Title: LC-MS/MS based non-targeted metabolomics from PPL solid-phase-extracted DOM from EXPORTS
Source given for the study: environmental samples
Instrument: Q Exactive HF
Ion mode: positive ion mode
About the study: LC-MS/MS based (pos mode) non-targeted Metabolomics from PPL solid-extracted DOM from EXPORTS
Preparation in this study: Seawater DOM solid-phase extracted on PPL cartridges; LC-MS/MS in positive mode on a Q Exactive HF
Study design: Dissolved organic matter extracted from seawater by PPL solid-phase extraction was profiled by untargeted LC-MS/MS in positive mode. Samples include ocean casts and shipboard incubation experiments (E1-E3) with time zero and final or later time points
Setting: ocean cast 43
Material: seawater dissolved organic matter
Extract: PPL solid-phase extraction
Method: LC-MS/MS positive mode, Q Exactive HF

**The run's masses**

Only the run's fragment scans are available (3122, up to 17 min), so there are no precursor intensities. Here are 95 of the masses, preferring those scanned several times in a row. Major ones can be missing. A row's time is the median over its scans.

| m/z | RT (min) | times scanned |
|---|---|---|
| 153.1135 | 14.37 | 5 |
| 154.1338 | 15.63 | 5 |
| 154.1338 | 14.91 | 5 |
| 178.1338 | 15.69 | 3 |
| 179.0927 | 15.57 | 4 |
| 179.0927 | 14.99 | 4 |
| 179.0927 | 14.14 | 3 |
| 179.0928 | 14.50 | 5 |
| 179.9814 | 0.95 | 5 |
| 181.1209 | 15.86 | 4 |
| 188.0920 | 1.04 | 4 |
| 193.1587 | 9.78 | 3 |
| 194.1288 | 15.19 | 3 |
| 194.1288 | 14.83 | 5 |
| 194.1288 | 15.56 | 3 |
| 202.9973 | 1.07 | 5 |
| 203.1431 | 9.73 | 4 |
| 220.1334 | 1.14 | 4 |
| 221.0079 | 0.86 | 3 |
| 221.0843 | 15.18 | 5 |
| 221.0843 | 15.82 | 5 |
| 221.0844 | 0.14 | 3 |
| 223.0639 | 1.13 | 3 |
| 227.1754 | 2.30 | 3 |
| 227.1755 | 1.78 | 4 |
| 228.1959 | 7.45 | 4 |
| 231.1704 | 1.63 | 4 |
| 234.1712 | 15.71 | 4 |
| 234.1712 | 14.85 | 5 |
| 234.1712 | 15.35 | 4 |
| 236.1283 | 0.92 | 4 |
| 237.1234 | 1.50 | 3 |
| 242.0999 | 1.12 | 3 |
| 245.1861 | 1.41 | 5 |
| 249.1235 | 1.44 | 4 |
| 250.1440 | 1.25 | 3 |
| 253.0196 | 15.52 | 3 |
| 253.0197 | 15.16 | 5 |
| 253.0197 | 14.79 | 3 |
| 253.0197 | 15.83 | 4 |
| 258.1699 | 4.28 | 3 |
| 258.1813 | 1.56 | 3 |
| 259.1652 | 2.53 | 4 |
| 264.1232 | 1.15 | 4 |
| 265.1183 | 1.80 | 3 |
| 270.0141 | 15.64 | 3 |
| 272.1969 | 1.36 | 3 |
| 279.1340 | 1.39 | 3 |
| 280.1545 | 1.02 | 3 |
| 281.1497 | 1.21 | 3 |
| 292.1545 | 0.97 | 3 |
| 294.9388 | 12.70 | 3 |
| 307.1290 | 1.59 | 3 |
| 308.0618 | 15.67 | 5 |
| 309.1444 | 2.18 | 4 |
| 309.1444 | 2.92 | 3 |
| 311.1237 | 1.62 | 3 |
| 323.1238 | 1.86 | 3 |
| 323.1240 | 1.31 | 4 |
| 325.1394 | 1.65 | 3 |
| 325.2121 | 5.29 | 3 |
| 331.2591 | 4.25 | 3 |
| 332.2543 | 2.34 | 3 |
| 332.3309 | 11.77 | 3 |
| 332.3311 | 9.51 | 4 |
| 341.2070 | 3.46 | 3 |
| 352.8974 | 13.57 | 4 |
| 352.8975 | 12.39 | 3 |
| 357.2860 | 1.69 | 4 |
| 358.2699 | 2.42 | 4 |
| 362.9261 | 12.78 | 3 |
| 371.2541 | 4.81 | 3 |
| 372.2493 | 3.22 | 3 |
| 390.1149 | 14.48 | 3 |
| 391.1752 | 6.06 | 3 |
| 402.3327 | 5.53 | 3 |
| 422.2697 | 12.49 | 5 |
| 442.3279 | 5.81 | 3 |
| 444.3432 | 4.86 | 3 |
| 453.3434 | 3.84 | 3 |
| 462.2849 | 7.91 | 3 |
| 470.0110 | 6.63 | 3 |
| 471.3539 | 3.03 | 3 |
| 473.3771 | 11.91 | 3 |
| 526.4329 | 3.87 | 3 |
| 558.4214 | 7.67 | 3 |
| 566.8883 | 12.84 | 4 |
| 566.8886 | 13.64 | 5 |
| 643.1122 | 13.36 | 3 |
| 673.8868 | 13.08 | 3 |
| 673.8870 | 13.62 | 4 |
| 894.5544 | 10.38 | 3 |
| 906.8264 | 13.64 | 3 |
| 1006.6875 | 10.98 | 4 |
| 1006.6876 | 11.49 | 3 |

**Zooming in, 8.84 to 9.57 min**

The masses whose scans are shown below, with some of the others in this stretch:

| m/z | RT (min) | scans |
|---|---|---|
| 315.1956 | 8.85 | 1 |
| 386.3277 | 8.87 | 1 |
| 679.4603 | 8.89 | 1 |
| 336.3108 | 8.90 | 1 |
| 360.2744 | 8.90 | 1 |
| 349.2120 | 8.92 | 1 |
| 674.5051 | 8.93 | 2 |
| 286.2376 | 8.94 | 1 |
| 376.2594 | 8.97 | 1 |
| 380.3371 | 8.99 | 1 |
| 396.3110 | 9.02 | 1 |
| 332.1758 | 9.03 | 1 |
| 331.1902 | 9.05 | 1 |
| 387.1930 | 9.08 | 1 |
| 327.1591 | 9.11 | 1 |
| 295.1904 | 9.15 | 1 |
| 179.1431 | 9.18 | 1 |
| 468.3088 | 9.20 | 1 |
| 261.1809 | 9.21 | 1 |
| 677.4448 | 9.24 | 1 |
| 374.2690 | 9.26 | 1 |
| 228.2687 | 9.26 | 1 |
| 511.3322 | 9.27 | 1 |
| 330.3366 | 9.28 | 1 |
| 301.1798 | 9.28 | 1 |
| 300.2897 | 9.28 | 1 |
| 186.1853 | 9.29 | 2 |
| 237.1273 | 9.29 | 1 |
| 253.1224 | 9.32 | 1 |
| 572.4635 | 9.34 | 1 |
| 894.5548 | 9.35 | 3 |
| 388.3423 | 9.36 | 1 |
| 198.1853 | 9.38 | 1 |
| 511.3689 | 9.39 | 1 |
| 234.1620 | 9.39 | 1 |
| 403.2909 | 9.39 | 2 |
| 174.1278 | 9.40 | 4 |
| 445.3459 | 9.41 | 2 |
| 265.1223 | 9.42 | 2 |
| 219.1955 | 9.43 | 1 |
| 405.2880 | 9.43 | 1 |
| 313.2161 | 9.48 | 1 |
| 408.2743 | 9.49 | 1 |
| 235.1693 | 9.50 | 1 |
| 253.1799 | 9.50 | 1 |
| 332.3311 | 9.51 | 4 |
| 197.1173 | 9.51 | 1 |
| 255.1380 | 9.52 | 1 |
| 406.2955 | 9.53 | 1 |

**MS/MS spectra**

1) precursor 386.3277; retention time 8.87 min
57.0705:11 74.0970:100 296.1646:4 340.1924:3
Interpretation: Composition C22H44NO4+; not identified further. This scan alone may not settle the call.
Annotated peaks: 57.0705 C4H9+; 74.0970 C4H12N+

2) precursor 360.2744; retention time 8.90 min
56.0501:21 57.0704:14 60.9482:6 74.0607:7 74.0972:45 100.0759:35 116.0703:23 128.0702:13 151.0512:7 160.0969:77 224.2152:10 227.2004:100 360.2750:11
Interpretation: Ion C19H38NO5+, likely [M+H]+ of C19H37NO5; structure open.
Annotated peaks: 56.0501 C3H6N+; 57.0704 C4H9+; 74.0607 C3H8NO+; 74.0972 C4H12N+; 100.0759 C5H10NO+; 116.0703 C5H10NO2+; 128.0702 C6H10NO2+; 160.0969 C7H14NO3+; 227.2004 C14H27O2+; 360.2750 C19H38NO5+ (precursor)

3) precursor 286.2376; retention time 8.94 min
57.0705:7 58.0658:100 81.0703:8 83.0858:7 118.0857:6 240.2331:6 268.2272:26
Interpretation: Ion C16H32NO3+, likely [M+H]+ of C16H31NO3; structure open.
Annotated peaks: 57.0705 C4H9+; 58.0658 C3H8N+; 81.0703 C6H9+; 83.0858 C6H11+; 240.2331 C15H30NO+ loss of CH2O2; 268.2272 C16H30NO2+ loss of H2O
Structure candidates for C16H31NO3 [M+H]+, most likely first: 2-(dodecanoylamino)butanoic acid, CCCCCCCCCCCC(=O)NC(CC)C(=O)O (in silico): 0.11; other: 0.89

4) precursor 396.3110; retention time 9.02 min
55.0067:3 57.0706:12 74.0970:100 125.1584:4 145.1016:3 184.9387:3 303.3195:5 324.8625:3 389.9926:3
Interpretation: Composition C23H42NO4+; not identified further.
Annotated peaks: 57.0706 C4H9+; 74.0970 C4H12N+

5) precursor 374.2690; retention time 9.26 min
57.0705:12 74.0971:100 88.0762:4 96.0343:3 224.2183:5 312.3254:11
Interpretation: Composition C23H36NO3+; not identified further.
Annotated peaks: 57.0705 C4H9+; 74.0971 C4H12N+

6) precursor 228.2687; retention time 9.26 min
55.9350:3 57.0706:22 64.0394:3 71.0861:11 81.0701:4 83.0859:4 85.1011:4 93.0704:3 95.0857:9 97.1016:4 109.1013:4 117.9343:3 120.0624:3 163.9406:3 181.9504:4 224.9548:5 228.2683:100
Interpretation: Composition C15H34N+; not identified further.
Annotated peaks: 57.0706 C4H9+; 71.0861 C5H11+; 83.0859 C6H11+; 85.1011 C6H13+; 97.1016 C7H13+; 228.2683 C15H34N+ (precursor)

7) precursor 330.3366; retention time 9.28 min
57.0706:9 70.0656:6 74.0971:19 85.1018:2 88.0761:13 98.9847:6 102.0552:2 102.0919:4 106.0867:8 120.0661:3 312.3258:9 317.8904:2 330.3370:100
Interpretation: Composition C20H44NO2+; not identified further. Class: Fatty Acyls.
Annotated peaks: 57.0706 C4H9+; 85.1018 C6H13+; 330.3370 C20H44NO2+ (precursor)

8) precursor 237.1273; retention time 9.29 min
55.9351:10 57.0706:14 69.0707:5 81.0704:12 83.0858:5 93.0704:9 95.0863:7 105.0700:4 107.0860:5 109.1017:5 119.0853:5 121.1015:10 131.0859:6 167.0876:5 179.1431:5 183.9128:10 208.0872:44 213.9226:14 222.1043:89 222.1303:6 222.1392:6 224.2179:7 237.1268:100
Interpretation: Composition C17H17O+; not identified further.
Annotated peaks: 57.0706 C4H9+; 69.0707 C5H9+; 81.0704 C6H9+; 83.0858 C6H11+; 93.0704 C7H9+; 95.0863 C7H11+; 105.0700 C8H9+; 107.0860 C8H11+; 119.0853 C9H11+; 121.1015 C9H13+; 131.0859 C10H11+; 222.1043 C16H14O+•; 237.1268 C17H17O+ (precursor)

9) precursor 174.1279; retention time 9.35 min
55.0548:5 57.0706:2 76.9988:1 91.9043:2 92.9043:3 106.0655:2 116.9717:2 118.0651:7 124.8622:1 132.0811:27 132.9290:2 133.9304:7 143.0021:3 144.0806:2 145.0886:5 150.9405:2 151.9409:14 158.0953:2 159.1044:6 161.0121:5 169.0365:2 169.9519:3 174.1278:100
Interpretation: Likely 2,2,4-Trimethyl-1,2-dihydroquinoline, CC1=CC(C)(C)Nc2ccccc21 (C12H15N, [M+H]+).
Annotated peaks: 55.0548 C4H7+; 57.0706 C4H9+; 106.0655 C7H8N+ loss of C5H8; 118.0651 C8H8N+ loss of C4H8; 132.0811 C9H10N+ loss of C3H6; 144.0806 C10H10N+ loss of C2H6; 145.0886 C10H11N+•; 159.1044 C11H13N+•; 174.1278 C12H16N+ (precursor)
Structure candidates for C12H15N [M+H]+, most likely first: 2,2,4-Trimethyl-1,2-dihydroquinoline, CC1=CC(C)(C)Nc2ccccc21: 0.80; other: 0.20

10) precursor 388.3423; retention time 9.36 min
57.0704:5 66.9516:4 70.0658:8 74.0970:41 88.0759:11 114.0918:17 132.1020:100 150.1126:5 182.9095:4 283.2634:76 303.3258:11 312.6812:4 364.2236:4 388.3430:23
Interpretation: Composition C22H46NO4+; not identified further.
Annotated peaks: 57.0704 C4H9+; 70.0658 C4H8N+; 74.0970 C4H12N+; 88.0759 C4H10NO+; 114.0918 C6H12NO+; 132.1020 C6H14NO2+; 150.1126 C6H16NO3+; 283.2634 C18H35O2+; 388.3430 C22H46NO4+ (precursor)

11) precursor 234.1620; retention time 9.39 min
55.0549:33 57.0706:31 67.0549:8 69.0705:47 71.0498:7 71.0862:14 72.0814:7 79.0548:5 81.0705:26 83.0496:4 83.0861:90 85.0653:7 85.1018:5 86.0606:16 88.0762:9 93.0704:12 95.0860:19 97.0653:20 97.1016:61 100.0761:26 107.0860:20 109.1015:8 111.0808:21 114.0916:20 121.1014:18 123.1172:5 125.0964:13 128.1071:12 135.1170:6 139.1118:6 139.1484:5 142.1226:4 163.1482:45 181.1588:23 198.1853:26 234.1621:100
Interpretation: Tentative composition C12H25ClNO+.
Annotated peaks: 55.0549 C4H7+; 57.0706 C4H9+; 67.0549 C5H7+; 69.0705 C5H9+; 71.0498 C4H7O+; 71.0862 C5H11+; 72.0814 C4H10N+; 79.0548 C6H7+; 81.0705 C6H9+; 83.0496 C5H7O+; 83.0861 C6H11+; 85.0653 C5H9O+; 85.1018 C6H13+; 86.0606 C4H8NO+; 88.0762 C4H10NO+; 93.0704 C7H9+; 95.0860 C7H11+; 97.0653 C6H9O+; 97.1016 C7H13+; 100.0761 C5H10NO+; 107.0860 C8H11+; 109.1015 C8H13+; 111.0808 C7H11O+; 114.0916 C6H12NO+; 121.1014 C9H13+; 123.1172 C9H15+; 125.0964 C8H13O+; 128.1071 C7H14NO+; 139.1484 C10H19+ loss of C2H6ClNO; 142.1226 C8H16NO+ loss of C4H9Cl; 198.1853 C12H24NO+ loss of HCl; 234.1621 C12H25ClNO+ (precursor)
Structure candidates for C12H24ClNO [M+H]+, most likely first: 12-chlorododecanamide, NC(=O)CCCCCCCCCCCCl: 0.37; other: 0.63

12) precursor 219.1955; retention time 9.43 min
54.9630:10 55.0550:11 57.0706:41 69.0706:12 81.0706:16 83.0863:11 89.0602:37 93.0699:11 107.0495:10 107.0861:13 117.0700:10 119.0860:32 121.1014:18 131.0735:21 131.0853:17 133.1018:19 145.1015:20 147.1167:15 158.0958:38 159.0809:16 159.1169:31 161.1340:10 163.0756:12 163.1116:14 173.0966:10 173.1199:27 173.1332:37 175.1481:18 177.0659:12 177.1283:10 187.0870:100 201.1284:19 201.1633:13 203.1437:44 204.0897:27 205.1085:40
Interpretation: Composition C12H27O3+; not identified further. This scan alone may not settle the call.

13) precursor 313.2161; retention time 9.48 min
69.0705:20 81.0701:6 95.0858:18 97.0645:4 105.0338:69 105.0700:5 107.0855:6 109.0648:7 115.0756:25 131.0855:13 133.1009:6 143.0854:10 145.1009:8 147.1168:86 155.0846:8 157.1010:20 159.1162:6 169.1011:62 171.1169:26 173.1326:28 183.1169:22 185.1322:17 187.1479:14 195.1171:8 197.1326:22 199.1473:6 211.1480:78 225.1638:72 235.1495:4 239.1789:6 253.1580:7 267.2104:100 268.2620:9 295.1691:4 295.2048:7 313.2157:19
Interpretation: Composition C21H29O2+; not identified further. Class: Prenol lipids.
Annotated peaks: 69.0705 C5H9+; 81.0701 C6H9+; 95.0858 C7H11+; 97.0645 C6H9O+; 105.0338 C7H5O+; 105.0700 C8H9+; 107.0855 C8H11+; 109.0648 C7H9O+; 115.0756 C6H11O2+; 131.0855 C10H11+; 133.1009 C10H13+; 143.0854 C11H11+; 145.1009 C11H13+; 147.1168 C11H15+; 157.1010 C12H13+; 169.1011 C13H13+; 171.1169 C13H15+; 173.1326 C13H17+; 183.1169 C14H15+; 185.1322 C14H17+; 187.1479 C14H19+; 195.1171 C15H15+; 197.1326 C15H17+; 211.1480 C16H19+; 225.1638 C17H21+ loss of C4H8O2; 235.1495 C18H19+; 313.2157 C21H29O2+ (precursor)

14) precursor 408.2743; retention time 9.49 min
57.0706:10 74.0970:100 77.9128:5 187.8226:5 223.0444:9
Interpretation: Tentative composition C23H38NO5+. This scan alone may not settle the call.
Annotated peaks: 57.0706 C4H9+; 74.0970 C4H12N+

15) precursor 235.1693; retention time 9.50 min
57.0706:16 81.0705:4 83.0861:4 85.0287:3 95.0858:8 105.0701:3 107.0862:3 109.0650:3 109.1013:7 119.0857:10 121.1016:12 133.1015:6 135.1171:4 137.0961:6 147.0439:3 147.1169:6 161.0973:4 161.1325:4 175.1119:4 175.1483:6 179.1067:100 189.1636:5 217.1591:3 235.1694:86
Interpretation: Ion C15H23O2+, likely [M+H]+ of C15H22O2; structure open.
Annotated peaks: 57.0706 C4H9+; 81.0705 C6H9+; 95.0858 C7H11+; 109.1013 C8H13+; 119.0857 C9H11+; 121.1016 C9H13+; 133.1015 C10H13+; 135.1171 C10H15+; 137.0961 C9H13O+ loss of C6H10O; 147.1169 C11H15+ loss of C4H8O2; 161.0973 C11H13O+ loss of C4H10O; 161.1325 C12H17+ loss of C3H6O2; 175.1483 C13H19+ loss of C2H4O2; 179.1067 C11H15O2+ loss of C4H8; 189.1636 C14H21+ loss of CH2O2; 235.1694 C15H23O2+ (precursor)

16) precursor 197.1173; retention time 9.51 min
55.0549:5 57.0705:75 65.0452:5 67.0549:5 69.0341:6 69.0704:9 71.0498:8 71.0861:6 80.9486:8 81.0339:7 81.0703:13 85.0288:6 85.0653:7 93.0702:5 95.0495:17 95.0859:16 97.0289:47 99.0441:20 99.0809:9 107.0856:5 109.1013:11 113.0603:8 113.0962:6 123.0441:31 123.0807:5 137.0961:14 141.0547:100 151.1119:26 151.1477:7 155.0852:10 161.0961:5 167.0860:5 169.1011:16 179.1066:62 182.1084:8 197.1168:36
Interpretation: Composition C11H17O3+; not identified further.
Annotated peaks: 55.0549 C4H7+; 57.0705 C4H9+; 67.0549 C5H7+; 69.0341 C4H5O+; 69.0704 C5H9+; 71.0498 C4H7O+; 71.0861 C5H11+; 81.0339 C5H5O+; 81.0703 C6H9+; 85.0288 C4H5O2+; 85.0653 C5H9O+; 93.0702 C7H9+; 95.0495 C6H7O+; 95.0859 C7H11+; 97.0289 C5H5O2+; 99.0441 C5H7O2+ loss of C6H10O; 99.0809 C6H11O+ loss of C5H6O2; 107.0856 C8H11+ loss of C3H6O3; 109.1013 C8H13+ loss of C3H4O3; 113.0603 C6H9O2+ loss of C5H8O; 113.0962 C7H13O+ loss of C4H4O2; 123.0441 C7H7O2+ loss of C4H10O; 123.0807 C8H11O+ loss of C3H6O2; 137.0961 C9H13O+ loss of C2H4O2; 141.0547 C7H9O3+ loss of C4H8; 151.1119 C10H15O+ loss of CH2O2; 161.0961 C11H13O+ loss of 2 H2O; 179.1066 C11H15O2+ loss of H2O; 197.1168 C11H17O3+ (precursor)

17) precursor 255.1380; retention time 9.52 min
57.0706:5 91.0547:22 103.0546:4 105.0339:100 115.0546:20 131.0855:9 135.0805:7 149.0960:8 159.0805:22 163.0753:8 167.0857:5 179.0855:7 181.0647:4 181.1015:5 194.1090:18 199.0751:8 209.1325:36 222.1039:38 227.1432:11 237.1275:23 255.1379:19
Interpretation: Ion C17H19O2+, likely [M+H]+ of C17H18O2; structure open.
Annotated peaks: 57.0706 C4H9+; 91.0547 C7H7+; 103.0546 C8H7+; 105.0339 C7H5O+; 115.0546 C9H7+; 131.0855 C10H11+; 135.0805 C9H11O+; 149.0960 C10H13O+; 159.0805 C11H11O+ loss of C6H8O; 163.0753 C10H11O2+ loss of C7H8; 167.0857 C13H11+ loss of C4H8O2; 179.0855 C14H11+ loss of C3H8O2; 181.0647 C13H9O+ loss of C4H10O; 181.1015 C14H13+ loss of C3H6O2; 194.1090 C15H14+•; 199.0751 C13H11O2+ loss of C4H8; 209.1325 C16H17+ loss of CH2O2; 222.1039 C16H14O+•; 227.1432 C16H19O+ loss of CO; 237.1275 C17H17O+ loss of H2O; 255.1379 C17H19O2+ (precursor)

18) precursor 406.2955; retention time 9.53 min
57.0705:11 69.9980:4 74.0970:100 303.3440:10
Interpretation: Tentative composition C24H40NO4+. This scan alone may not settle the call.
Annotated peaks: 57.0705 C4H9+; 74.0970 C4H12N+

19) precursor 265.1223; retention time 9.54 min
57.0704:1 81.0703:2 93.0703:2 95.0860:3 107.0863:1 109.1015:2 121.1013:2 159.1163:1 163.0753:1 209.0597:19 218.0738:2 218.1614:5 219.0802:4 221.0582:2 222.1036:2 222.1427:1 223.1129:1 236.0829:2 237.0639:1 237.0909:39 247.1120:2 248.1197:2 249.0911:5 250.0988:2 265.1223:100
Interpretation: Ion C18H17O2+, likely [M+H]+ of C18H16O2; structure open.
Annotated peaks: 81.0703 C6H9+; 93.0703 C7H9+; 95.0860 C7H11+; 209.0597 C14H9O2+ loss of C4H8; 219.0802 C16H11O+ loss of C2H6O; 237.0909 C16H13O2+ loss of C2H4; 247.1120 C18H15O+ loss of H2O; 249.0911 C17H13O2+ loss of CH4; 265.1223 C18H17O2+ (precursor)
Structure candidates for C18H16O2 [M+H]+, most likely first: 1,2-diethylanthracene-9,10-dione, CCc1ccc2c(c1CC)C(=O)c1ccccc1C2=O: 0.12; 1,3-diethylanthracene-9,10-dione, CCc1cc(CC)c2c(c1)C(=O)c1ccccc1C2=O: 0.04; 2,3-diethylanthracene-9,10-dione, CCc1cc2c(cc1CC)C(=O)c1ccccc1C2=O: 0.04; other: 0.80

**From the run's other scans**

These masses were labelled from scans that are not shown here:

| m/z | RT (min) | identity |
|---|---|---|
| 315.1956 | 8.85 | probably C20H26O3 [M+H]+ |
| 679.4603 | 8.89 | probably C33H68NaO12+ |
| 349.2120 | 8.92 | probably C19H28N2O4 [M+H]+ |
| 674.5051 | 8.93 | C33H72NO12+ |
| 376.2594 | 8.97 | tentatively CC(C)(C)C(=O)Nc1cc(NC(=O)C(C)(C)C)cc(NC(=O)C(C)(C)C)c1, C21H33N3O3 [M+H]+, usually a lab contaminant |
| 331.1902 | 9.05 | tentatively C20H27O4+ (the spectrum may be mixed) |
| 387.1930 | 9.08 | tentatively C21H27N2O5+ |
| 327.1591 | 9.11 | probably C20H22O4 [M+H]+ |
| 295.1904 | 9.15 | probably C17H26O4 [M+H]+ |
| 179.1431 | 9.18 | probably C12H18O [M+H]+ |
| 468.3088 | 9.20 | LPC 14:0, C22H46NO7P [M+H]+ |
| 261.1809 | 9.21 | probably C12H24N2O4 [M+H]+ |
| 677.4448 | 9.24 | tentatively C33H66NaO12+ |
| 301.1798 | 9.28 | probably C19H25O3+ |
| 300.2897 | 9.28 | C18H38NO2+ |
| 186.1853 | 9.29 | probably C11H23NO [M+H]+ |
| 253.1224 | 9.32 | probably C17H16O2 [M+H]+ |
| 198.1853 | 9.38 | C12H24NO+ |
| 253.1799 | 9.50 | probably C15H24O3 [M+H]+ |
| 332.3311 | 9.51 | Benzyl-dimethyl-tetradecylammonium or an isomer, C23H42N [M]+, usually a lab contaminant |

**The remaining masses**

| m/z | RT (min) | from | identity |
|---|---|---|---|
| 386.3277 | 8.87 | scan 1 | probably C22H44NO4+ |
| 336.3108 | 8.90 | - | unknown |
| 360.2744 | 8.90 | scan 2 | probably C19H37NO5 [M+H]+ |
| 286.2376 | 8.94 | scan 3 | probably C16H31NO3 [M+H]+ |
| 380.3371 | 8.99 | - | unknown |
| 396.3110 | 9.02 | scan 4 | C23H42NO4+ |
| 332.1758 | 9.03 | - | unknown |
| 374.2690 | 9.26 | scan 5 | C23H36NO3+ |
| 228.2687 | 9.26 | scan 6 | C15H34N+ |
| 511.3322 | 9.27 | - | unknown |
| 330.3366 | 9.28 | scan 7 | C20H44NO2+ |
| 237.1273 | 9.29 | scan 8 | C17H17O+ |
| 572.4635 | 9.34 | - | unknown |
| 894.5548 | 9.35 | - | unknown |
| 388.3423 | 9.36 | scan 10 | C22H46NO4+ |
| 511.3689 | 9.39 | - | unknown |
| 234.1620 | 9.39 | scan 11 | tentatively C12H25ClNO+ |
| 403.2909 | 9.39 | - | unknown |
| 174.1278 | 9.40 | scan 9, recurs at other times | likely 2,2,4-Trimethyl-1,2-dihydroquinoline, C12H15N [M+H]+, usually a lab contaminant (perhaps background, or a peak's tail) |
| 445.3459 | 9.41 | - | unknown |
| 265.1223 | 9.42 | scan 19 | probably C18H16O2 [M+H]+ |
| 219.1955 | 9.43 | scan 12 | probably C12H27O3+ |
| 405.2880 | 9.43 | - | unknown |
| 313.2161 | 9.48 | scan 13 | C21H29O2+ |
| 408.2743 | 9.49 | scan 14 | tentatively C23H38NO5+ |
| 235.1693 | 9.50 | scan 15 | probably C15H22O2 [M+H]+ |
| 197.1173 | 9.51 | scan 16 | C11H17O3+ |
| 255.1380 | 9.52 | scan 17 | probably C17H18O2 [M+H]+ |
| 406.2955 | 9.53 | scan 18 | tentatively C24H40NO4+ |